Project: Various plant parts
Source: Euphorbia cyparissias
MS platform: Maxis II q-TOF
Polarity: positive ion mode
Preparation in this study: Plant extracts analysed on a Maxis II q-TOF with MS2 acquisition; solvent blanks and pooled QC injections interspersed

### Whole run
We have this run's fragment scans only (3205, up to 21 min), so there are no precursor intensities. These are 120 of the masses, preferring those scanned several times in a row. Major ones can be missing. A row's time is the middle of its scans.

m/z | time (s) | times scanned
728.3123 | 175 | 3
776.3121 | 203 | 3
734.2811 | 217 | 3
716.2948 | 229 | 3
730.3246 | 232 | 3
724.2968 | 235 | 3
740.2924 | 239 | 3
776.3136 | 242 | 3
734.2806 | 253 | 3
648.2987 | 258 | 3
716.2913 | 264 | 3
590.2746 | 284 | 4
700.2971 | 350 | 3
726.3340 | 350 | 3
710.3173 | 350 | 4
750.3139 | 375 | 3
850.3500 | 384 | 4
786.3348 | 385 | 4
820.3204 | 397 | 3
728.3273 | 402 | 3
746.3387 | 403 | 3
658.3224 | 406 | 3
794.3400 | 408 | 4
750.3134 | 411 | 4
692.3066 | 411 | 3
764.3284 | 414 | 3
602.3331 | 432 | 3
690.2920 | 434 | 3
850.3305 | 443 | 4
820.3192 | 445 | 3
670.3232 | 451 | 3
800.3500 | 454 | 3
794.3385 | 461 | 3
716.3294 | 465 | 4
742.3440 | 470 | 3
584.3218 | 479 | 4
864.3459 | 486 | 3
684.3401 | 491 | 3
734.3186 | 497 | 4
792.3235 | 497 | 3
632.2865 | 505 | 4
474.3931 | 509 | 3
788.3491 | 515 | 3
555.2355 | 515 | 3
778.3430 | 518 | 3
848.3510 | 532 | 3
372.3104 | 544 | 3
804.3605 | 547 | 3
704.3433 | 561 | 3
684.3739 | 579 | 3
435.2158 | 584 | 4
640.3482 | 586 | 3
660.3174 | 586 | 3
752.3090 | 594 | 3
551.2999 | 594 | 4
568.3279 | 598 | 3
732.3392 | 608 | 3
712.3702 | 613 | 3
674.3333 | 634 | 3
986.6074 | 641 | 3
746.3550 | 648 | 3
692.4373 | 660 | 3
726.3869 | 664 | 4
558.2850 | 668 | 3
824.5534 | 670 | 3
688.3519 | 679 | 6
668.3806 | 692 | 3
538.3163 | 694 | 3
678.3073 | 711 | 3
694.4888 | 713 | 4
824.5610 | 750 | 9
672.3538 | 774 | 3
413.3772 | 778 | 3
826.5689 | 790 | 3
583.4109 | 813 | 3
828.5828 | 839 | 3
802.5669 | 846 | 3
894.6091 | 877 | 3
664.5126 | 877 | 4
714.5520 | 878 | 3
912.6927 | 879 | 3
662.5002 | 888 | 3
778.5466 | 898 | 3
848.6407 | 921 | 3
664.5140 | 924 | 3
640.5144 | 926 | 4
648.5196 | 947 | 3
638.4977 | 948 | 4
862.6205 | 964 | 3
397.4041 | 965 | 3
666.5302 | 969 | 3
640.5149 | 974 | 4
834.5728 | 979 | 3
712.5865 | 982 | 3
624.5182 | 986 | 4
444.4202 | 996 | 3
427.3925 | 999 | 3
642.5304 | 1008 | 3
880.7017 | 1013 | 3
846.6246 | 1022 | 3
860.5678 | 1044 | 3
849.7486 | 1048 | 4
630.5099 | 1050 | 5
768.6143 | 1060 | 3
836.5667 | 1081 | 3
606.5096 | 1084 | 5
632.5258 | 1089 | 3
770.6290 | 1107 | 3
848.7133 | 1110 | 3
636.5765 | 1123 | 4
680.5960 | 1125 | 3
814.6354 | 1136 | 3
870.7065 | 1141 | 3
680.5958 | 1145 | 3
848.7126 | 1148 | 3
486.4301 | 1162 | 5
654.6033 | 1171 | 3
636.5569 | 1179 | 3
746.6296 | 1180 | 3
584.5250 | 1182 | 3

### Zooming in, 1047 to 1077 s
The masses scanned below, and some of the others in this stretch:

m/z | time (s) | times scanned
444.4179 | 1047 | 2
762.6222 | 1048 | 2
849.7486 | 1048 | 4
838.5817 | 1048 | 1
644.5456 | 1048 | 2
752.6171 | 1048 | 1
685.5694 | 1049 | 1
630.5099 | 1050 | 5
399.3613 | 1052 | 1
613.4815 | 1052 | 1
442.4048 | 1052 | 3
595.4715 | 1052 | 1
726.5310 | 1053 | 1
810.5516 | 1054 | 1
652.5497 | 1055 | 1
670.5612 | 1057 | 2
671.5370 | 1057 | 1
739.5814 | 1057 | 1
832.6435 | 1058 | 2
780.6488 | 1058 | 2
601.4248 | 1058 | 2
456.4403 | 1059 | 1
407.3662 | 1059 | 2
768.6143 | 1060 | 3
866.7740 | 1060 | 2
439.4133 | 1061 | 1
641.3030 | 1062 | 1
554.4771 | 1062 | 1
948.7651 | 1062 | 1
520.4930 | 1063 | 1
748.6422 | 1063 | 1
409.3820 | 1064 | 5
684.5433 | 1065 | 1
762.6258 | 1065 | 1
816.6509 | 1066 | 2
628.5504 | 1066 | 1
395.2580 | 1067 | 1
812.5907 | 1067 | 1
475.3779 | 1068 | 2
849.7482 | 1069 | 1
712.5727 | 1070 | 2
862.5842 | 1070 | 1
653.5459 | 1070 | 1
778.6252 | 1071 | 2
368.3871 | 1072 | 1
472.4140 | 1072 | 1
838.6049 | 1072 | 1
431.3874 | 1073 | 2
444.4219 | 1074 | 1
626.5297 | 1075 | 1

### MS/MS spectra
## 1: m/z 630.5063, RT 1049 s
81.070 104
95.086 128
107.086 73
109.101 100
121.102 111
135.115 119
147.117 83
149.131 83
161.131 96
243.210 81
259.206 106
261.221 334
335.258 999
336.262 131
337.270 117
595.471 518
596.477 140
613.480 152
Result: DG 18:3_18:3, C39H64O5, [M+NH4]+; diacylglycerol by its class-specific fragments.
Peaks: 613.480 C39H65O5+ (NH3 lost); 595.471 C39H63O4+ (H2O + NH3 lost); 335.258 C21H35O3+; 261.221 C18H29O+; 259.206 C18H27O+; 243.210 C18H27+; 161.131 C12H17+; 149.131 C11H17+; 147.117 C11H15+; 121.102 C9H13+; 109.101 C8H13+; 107.086 C8H11+; 95.086 C7H11+; 81.070 C6H9+

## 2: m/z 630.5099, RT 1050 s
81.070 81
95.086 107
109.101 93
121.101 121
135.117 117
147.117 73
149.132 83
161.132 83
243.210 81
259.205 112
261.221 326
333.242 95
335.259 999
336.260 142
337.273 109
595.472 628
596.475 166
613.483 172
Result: [M+NH4]+ of DG 18:3_18:3, C39H64O5 (rule-based lipid annotation).
Peaks: 613.483 C39H65O5+ (NH3 lost); 595.472 C39H63O4+ (H2O + NH3 lost); 337.273 C21H37O3+; 335.259 C21H35O3+; 333.242 C21H33O3+; 261.221 C18H29O+; 259.205 C18H27O+; 243.210 C18H27+; 161.132 C12H17+; 149.132 C11H17+; 147.117 C11H15+; 135.117 C10H15+; 121.101 C9H13+; 109.101 C8H13+; 95.086 C7H11+; 81.070 C6H9+

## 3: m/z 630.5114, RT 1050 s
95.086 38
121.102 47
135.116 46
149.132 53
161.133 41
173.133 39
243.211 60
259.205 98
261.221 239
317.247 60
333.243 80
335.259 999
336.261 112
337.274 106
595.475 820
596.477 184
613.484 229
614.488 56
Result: [M+NH4]+ of DG 18:3_18:3, C39H64O5 (rule-based lipid annotation).
Peaks: 613.484 C39H65O5+ (NH3 lost); 595.475 C39H63O4+ (H2O + NH3 lost); 337.274 C21H37O3+; 335.259 C21H35O3+; 333.243 C21H33O3+; 317.247 C21H33O2+; 261.221 C18H29O+; 259.205 C18H27O+; 243.211 C18H27+; 161.133 C12H17+; 149.132 C11H17+; 135.116 C10H15+; 121.102 C9H13+

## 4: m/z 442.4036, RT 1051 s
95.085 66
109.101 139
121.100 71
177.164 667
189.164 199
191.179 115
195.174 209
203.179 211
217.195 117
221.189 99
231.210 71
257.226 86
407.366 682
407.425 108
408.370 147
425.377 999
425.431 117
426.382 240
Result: The ion is C30H52NO+. A better scan would help confirm this.
Peaks: 425.377 C30H49O+ (NH3 lost); 407.366 C30H47+ (H2O + NH3 lost); 257.226 C19H29+; 231.210 C17H27+; 221.189 C15H25O+; 217.195 C16H25+; 203.179 C15H23+; 195.174 C13H23O+; 191.179 C14H23+; 189.164 C14H21+; 177.164 C13H21+; 121.100 C9H13+; 109.101 C8H13+; 95.085 C7H11+

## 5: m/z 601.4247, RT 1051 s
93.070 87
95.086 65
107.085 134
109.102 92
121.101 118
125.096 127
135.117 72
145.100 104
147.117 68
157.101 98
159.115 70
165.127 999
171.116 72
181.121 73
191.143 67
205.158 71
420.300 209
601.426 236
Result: The ion is C40H57O4+.
Peaks: 601.426 C40H57O4+ precursor; 420.300 C29H40O2+•; 205.158 C14H21O+; 191.143 C13H19O+; 181.121 C11H17O2+; 171.116 C13H15+; 165.127 C11H17O+; 157.101 C12H13+; 147.117 C11H15+; 145.100 C11H13+; 135.117 C10H15+; 125.096 C8H13O+; 121.101 C9H13+; 109.102 C8H13+; 107.085 C8H11+; 95.086 C7H11+; 93.070 C7H9+

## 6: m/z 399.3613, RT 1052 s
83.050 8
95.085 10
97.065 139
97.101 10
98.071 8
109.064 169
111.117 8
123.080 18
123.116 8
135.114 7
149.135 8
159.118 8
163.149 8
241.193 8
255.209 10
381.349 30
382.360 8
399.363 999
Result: Tentatively campest-4-en-3-one, CC(C)C(C)CCC(C)C1CCC2C3CCC4=CC(=O)CCC4(C)C3CCC12C (C28H46O, [M+H]+). Likely class: Steroids and steroid derivatives.
Peaks: 399.363 C28H47O+ precursor; 381.349 C28H45+ (H2O lost); 255.209 C19H27+; 163.149 C12H19+; 123.116 C9H15+; 123.080 C8H11O+; 111.117 C8H15+; 109.064 C7H9O+; 97.101 C7H13+; 97.065 C6H9O+; 95.085 C7H11+; 83.050 C5H7O+
Possible structures for C28H46O [M+H]+ (probability): 59% campest-4-en-3-one, CC(C)C(C)CCC(C)C1CCC2C3CCC4=CC(=O)CCC4(C)C3CCC12C; 3% CCC(C)CCCC(C)C1CCC2C3CCC4=CC(=O)CCC4(C)C3CCC12C; 38% none of these

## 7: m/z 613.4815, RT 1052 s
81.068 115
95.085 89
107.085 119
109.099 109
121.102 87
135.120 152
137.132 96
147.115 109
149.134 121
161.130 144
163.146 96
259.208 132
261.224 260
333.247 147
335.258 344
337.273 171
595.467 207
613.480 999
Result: Appears at about the same time as scan 1, and the two masses fit one molecule, C39H64O5, as [M+NH4]+ there and [M+H]+ here. That would make the ion C39H65O5+.

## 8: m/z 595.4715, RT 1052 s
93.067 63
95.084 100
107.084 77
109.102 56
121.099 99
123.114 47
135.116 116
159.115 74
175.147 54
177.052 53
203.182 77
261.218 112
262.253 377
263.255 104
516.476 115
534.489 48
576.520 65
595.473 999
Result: Appears at about the same time as scan 1, and the two masses fit one molecule, C39H64O5, as [M+NH4]+ there and [M+H-H2O]+ here. That would make the ion C39H63O4+.

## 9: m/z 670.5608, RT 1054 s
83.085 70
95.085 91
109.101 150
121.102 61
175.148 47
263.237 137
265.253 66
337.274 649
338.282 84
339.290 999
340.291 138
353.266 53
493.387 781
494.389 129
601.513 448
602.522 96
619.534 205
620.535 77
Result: C39H76NO7+; most likely C39H72O7 as [M+NH4]+. No structure assigned.
Peaks: 353.266 C21H37O4+; 339.290 C21H39O3+; 338.282 C24H36N+; 337.274 C21H37O3+; 265.253 C18H33O+; 263.237 C18H31O+; 175.148 C13H19+; 121.102 C9H13+; 109.101 C8H13+; 95.085 C7H11+; 83.085 C6H11+

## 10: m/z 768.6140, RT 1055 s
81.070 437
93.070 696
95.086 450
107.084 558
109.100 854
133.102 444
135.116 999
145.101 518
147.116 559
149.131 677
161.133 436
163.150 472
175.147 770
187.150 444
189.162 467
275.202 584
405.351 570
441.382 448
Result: Best ion formula, uncertain: C48H82NO6+.
Peaks: 405.351 C30H45+; 275.202 C18H27O2+; 189.162 C14H21+; 175.147 C13H19+; 161.133 C12H17+; 147.116 C11H15+; 145.101 C11H13+; 135.116 C10H15+; 133.102 C10H13+; 109.100 C8H13+; 95.086 C7H11+; 93.070 C7H9+; 81.070 C6H9+

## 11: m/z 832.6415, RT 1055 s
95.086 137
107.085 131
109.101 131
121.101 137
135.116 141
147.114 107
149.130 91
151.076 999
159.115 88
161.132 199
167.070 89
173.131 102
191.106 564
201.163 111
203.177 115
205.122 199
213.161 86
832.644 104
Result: Best ion formula, uncertain: C53H86NO6+.
Peaks: 832.644 C53H86NO6+ precursor; 205.122 C13H17O2+; 201.163 C15H21+; 191.106 C12H15O2+; 173.131 C13H17+; 167.070 C9H11O3+; 161.132 C12H17+; 151.076 C9H11O2+; 135.116 C10H15+; 121.101 C9H13+; 109.101 C8H13+; 107.085 C8H11+; 95.086 C7H11+

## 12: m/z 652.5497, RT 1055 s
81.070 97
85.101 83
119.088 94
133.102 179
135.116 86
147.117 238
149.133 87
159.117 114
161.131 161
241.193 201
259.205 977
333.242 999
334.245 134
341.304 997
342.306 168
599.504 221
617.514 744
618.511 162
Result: Best ion formula, uncertain: C39H74NO6+.
Peaks: 618.511 C38H68NO5+; 617.514 C39H69O5+ (H2O + NH3 lost); 599.504 C39H67O4+ (2 H2O + NH3 lost); 341.304 C21H41O3+; 333.242 C21H33O3+; 259.205 C18H27O+; 159.117 C12H15+; 149.133 C11H17+; 147.117 C11H15+; 135.116 C10H15+; 133.102 C10H13+; 85.101 C6H13+; 81.070 C6H9+

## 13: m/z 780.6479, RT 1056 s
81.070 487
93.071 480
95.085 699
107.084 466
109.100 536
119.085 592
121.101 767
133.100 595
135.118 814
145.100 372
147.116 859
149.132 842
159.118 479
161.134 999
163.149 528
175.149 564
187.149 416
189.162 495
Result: C50H86NO5+; most likely C50H82O5 as [M+NH4]+. No structure assigned.
Peaks: 187.149 C14H19+; 175.149 C13H19+; 163.149 C12H19+; 149.132 C11H17+; 147.116 C11H15+; 135.118 C10H15+; 133.100 C10H13+; 121.101 C9H13+; 119.085 C9H11+; 109.100 C8H13+; 95.085 C7H11+; 93.071 C7H9+; 81.070 C6H9+

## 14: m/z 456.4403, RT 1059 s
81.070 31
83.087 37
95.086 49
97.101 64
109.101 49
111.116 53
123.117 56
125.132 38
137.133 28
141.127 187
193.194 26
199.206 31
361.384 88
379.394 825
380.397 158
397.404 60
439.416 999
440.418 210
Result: The ion is C28H58NO3+. Likely class: Fatty Acyls.
Peaks: 439.416 C28H55O3+ (NH3 lost); 397.404 C26H53O2+ (C2H5NO lost); 379.394 C26H51O+ (C2H7NO2 lost); 361.384 C26H49+; 141.127 C9H17O+; 123.117 C9H15+; 111.116 C8H15+; 109.101 C8H13+; 97.101 C7H13+; 95.086 C7H11+

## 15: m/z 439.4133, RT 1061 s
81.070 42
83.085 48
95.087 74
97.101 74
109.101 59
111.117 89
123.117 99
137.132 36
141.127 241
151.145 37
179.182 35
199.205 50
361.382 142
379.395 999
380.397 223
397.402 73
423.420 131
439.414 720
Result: Best ion formula, uncertain: C28H55O3+.
Peaks: 439.414 C28H55O3+ precursor; 397.402 C26H53O2+ (C2H2O lost); 379.395 C26H51O+ (C2H4O2 lost); 361.382 C26H49+ (C2H6O3 lost); 199.205 C13H27O+; 141.127 C9H17O+; 123.117 C9H15+; 111.117 C8H15+; 109.101 C8H13+; 97.101 C7H13+; 95.087 C7H11+; 83.085 C6H11+; 81.070 C6H9+

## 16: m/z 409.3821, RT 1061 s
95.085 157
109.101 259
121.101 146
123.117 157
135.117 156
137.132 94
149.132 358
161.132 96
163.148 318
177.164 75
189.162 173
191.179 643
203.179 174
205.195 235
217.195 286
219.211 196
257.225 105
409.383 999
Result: The ion is C30H49+.
Peaks: 409.383 C30H49+ precursor; 257.225 C19H29+; 219.211 C16H27+; 217.195 C16H25+; 205.195 C15H25+; 203.179 C15H23+; 191.179 C14H23+; 189.162 C14H21+; 177.164 C13H21+; 163.148 C12H19+; 161.132 C12H17+; 149.132 C11H17+; 137.132 C10H17+; 135.117 C10H15+; 123.117 C9H15+; 121.101 C9H13+; 109.101 C8H13+; 95.085 C7H11+

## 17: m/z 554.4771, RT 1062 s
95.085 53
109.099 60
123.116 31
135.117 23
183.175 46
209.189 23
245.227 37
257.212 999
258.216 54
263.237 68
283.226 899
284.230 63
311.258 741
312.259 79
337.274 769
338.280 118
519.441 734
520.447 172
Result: Lipid: DG 30:2 (C33H60O5, [M+NH4]+).
Peaks: 519.441 C33H59O4+ (H2O + NH3 lost); 337.274 C21H37O3+; 311.258 C19H35O3+; 283.226 C17H31O3+; 263.237 C18H31O+; 257.212 C15H29O3+; 183.175 C12H23O+; 95.085 C7H11+

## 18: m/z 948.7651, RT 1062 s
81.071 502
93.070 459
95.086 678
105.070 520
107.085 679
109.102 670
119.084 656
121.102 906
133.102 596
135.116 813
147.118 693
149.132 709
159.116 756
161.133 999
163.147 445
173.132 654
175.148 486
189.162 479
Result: Fragments with one fitting formula: 161.133 C12H17+, 159.116 C12H15+, 149.132 C11H17+, 147.118 C11H15+, 135.116 C10H15+, 133.102 C10H13+, 121.102 C9H13+, 109.102 C8H13+, 105.070 C8H9+, 95.086 C7H11+, 93.070 C7H9+, 81.071 C6H9+.

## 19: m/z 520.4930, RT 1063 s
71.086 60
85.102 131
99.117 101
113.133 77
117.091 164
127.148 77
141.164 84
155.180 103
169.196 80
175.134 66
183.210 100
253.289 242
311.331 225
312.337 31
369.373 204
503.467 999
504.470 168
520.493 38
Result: C30H66NO5+; most likely C30H62O5 as [M+NH4]+. No structure assigned.
Peaks: 520.493 C30H66NO5+ precursor; 503.467 C30H63O5+ (NH3 lost); 253.289 C18H37+; 183.210 C13H27+; 175.134 C9H19O3+; 169.196 C12H25+; 155.180 C11H23+; 141.164 C10H21+; 127.148 C9H19+; 117.091 C6H13O2+; 113.133 C8H17+; 99.117 C7H15+; 85.102 C6H13+; 71.086 C5H11+
Possible structures for C30H62O5 [M+NH4]+ (probability): 13% CCCCCCCCCCCCCCCCCCOCC(C)OCC(C)OCC(C)OCC(C)O; 4% 2-[2-[2-(2-octadecoxypropoxy)propoxy]propoxy]propan-1-ol, CCCCCCCCCCCCCCCCCCOC(C)COC(C)COC(C)COC(C)CO; 83% none of these

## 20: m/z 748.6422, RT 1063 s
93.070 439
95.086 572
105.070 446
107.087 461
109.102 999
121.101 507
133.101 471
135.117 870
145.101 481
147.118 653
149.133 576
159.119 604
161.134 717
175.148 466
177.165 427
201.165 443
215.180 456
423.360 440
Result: Best ion formula, uncertain: C46H86NO6+.
Peaks: 215.180 C16H23+; 201.165 C15H21+; 177.165 C13H21+; 175.148 C13H19+; 149.133 C11H17+; 147.118 C11H15+; 145.101 C11H13+; 135.117 C10H15+; 133.101 C10H13+; 121.101 C9H13+; 109.102 C8H13+; 105.070 C8H9+; 95.086 C7H11+; 93.070 C7H9+

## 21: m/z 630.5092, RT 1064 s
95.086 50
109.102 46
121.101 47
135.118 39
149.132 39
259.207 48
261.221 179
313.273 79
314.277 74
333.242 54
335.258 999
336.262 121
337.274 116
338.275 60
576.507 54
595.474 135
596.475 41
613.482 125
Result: Fragments are those of a diacylglycerol. Mass fits DG 18:3_18:3, C39H64O5, as [M+NH4]+.
Peaks: 613.482 C39H65O5+ (NH3 lost); 595.474 C39H63O4+ (H2O + NH3 lost); 337.274 C21H37O3+; 335.258 C21H35O3+; 333.242 C21H33O3+; 313.273 C19H37O3+; 261.221 C18H29O+; 259.207 C18H27O+; 121.101 C9H13+; 109.102 C8H13+; 95.086 C7H11+

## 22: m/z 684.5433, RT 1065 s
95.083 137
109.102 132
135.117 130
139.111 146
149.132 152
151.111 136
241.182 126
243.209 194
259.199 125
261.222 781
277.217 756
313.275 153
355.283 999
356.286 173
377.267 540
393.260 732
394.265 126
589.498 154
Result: Best ion formula, uncertain: C39H74NO8+.
Peaks: 355.283 C21H39O4+; 313.275 C19H37O3+; 277.217 C18H29O2+; 261.222 C18H29O+; 243.209 C18H27+; 241.182 C17H23N+•; 151.111 C10H15O+; 149.132 C11H17+; 139.111 C9H15O+; 135.117 C10H15+; 109.102 C8H13+

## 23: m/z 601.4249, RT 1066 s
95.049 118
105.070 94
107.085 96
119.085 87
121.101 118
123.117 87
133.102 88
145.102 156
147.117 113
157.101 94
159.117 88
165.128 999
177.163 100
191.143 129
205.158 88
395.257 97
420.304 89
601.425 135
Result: The ion is C40H57O4+. Likely class: Prenol lipids.
Peaks: 601.425 C40H57O4+ precursor; 395.257 C26H35O3+; 205.158 C14H21O+; 191.143 C13H19O+; 177.163 C13H21+; 165.128 C11H17O+; 159.117 C12H15+; 157.101 C12H13+; 147.117 C11H15+; 145.102 C11H13+; 133.102 C10H13+; 123.117 C9H15+; 121.101 C9H13+; 119.085 C9H11+; 107.085 C8H11+; 105.070 C8H9+; 95.049 C6H7O+

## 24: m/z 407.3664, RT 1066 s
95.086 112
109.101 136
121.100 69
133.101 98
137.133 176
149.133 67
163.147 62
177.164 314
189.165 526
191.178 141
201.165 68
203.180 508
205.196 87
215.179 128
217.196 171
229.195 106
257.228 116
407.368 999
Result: The ion is C30H47+.
Peaks: 407.368 C30H47+ precursor; 257.228 C19H29+; 229.195 C17H25+; 217.196 C16H25+; 215.179 C16H23+; 205.196 C15H25+; 203.180 C15H23+; 201.165 C15H21+; 191.178 C14H23+; 189.165 C14H21+; 177.164 C13H21+; 163.147 C12H19+; 149.133 C11H17+; 137.133 C10H17+; 133.101 C10H13+; 121.100 C9H13+; 109.101 C8H13+; 95.086 C7H11+
Possible structures for C30H50O2 [M+H-2H2O]+ (probability): 13% Betulin, C=C(C)C1CCC2(CO)CCC3(C)C(CCC4C5(C)CCC(O)C(C)(C)C5CCC43C)C12; 87% none of these

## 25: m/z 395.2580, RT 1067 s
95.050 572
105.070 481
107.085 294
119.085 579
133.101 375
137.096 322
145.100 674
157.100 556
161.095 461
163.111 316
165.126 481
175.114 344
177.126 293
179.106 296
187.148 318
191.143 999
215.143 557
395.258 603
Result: Best ion formula, uncertain: C26H35O3+.
Peaks: 395.258 C26H35O3+ precursor; 215.143 C15H19O+; 191.143 C13H19O+; 187.148 C14H19+; 179.106 C11H15O2+; 177.126 C12H17O+; 165.126 C11H17O+; 163.111 C11H15O+; 161.095 C11H13O+; 157.100 C12H13+; 145.100 C11H13+; 137.096 C9H13O+; 133.101 C10H13+; 119.085 C9H11+; 107.085 C8H11+; 105.070 C8H9+; 95.050 C6H7O+

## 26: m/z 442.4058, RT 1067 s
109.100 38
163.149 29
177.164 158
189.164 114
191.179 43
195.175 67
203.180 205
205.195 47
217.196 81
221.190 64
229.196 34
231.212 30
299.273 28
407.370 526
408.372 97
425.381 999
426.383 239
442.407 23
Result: Mass differences fit NH3 to 425.381, H2O + NH3 to 407.370. Formula candidates: C30H52NO+ 0.88. If right, neutral C30H51NO, [M+H]+. Under C30H52NO+: fragment formulas: 425.381 C30H49O+, 407.370 C30H47+, 221.190 C15H25O+, 217.196 C16H25+, 205.195 C15H25+, 203.180 C15H23+, 195.175 C13H23O+, 191.179 C14H23+, 189.164 C14H21+, 177.164 C13H21+.

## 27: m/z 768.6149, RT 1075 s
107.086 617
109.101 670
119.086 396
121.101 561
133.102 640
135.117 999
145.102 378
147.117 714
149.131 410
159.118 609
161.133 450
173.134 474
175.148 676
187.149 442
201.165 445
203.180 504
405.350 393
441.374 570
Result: C48H82NO6+; most likely C48H78O6 as [M+NH4]+. No structure assigned.
Peaks: 441.374 C30H49O2+; 405.350 C30H45+; 203.180 C15H23+; 201.165 C15H21+; 187.149 C14H19+; 175.148 C13H19+; 161.133 C12H17+; 159.118 C12H15+; 149.131 C11H17+; 147.117 C11H15+; 145.102 C11H13+; 135.117 C10H15+; 133.102 C10H13+; 121.101 C9H13+; 119.086 C9H11+; 109.101 C8H13+; 107.086 C8H11+

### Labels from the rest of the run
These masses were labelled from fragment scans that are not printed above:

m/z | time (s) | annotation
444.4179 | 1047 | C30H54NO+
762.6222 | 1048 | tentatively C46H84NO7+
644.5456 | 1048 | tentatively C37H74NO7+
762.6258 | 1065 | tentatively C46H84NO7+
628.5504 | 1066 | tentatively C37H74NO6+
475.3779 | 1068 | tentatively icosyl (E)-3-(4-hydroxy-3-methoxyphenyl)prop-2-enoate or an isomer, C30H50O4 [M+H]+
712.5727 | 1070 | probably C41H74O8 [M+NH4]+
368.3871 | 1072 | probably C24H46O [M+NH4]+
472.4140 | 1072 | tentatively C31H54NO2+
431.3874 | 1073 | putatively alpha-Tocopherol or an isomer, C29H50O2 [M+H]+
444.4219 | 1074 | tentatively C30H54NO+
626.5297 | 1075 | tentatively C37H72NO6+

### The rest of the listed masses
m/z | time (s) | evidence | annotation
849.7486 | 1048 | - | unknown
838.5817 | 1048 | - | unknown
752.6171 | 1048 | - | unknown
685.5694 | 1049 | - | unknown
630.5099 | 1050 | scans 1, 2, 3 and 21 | DG 18:3_18:3, C39H64O5 [M+NH4]+
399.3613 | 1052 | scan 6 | tentatively campest-4-en-3-one, C28H46O [M+H]+
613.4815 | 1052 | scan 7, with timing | probably [M+H]+ of the molecule that gives 630.5099 (DG 18:3_18:3)
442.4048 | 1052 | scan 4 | probably C30H52NO+
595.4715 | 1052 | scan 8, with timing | probably [M+H-H2O]+ of the molecule that gives 630.5099 (DG 18:3_18:3)
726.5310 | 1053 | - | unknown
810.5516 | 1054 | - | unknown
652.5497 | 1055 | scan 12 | tentatively C39H74NO6+
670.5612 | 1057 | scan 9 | probably C39H72O7 [M+NH4]+
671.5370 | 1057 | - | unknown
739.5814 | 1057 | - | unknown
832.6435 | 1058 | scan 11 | tentatively C53H86NO6+
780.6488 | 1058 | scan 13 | probably C50H82O5 [M+NH4]+
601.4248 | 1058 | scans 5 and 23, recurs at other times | C40H57O4+ (perhaps background, or a peak's tail)
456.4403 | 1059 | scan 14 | C28H58NO3+
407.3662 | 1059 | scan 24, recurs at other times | C30H47+ (perhaps background, or a peak's tail)
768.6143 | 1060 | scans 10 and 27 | probably C48H78O6 [M+NH4]+
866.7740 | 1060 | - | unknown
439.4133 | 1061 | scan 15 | tentatively C28H55O3+
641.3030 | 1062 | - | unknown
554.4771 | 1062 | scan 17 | DG 30:2, C33H60O5 [M+NH4]+
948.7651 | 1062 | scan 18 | unknown
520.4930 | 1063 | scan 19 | probably C30H62O5 [M+NH4]+
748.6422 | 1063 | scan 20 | tentatively C46H86NO6+
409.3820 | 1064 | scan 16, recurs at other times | C30H49+ (perhaps background, or a peak's tail)
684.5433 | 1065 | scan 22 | tentatively C39H74NO8+
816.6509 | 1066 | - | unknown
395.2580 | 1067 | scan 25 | tentatively C26H35O3+
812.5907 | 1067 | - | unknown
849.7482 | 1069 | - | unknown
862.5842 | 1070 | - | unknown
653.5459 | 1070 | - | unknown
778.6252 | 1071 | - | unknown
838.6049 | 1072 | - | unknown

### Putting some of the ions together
- At 1050 s, 3 masses probably come from one molecule, DG 18:3_18:3 (C39H64O5): 630.5099 [M+NH4]+, 613.4815 [M+H]+ and 595.4715 [M+H-H2O]+.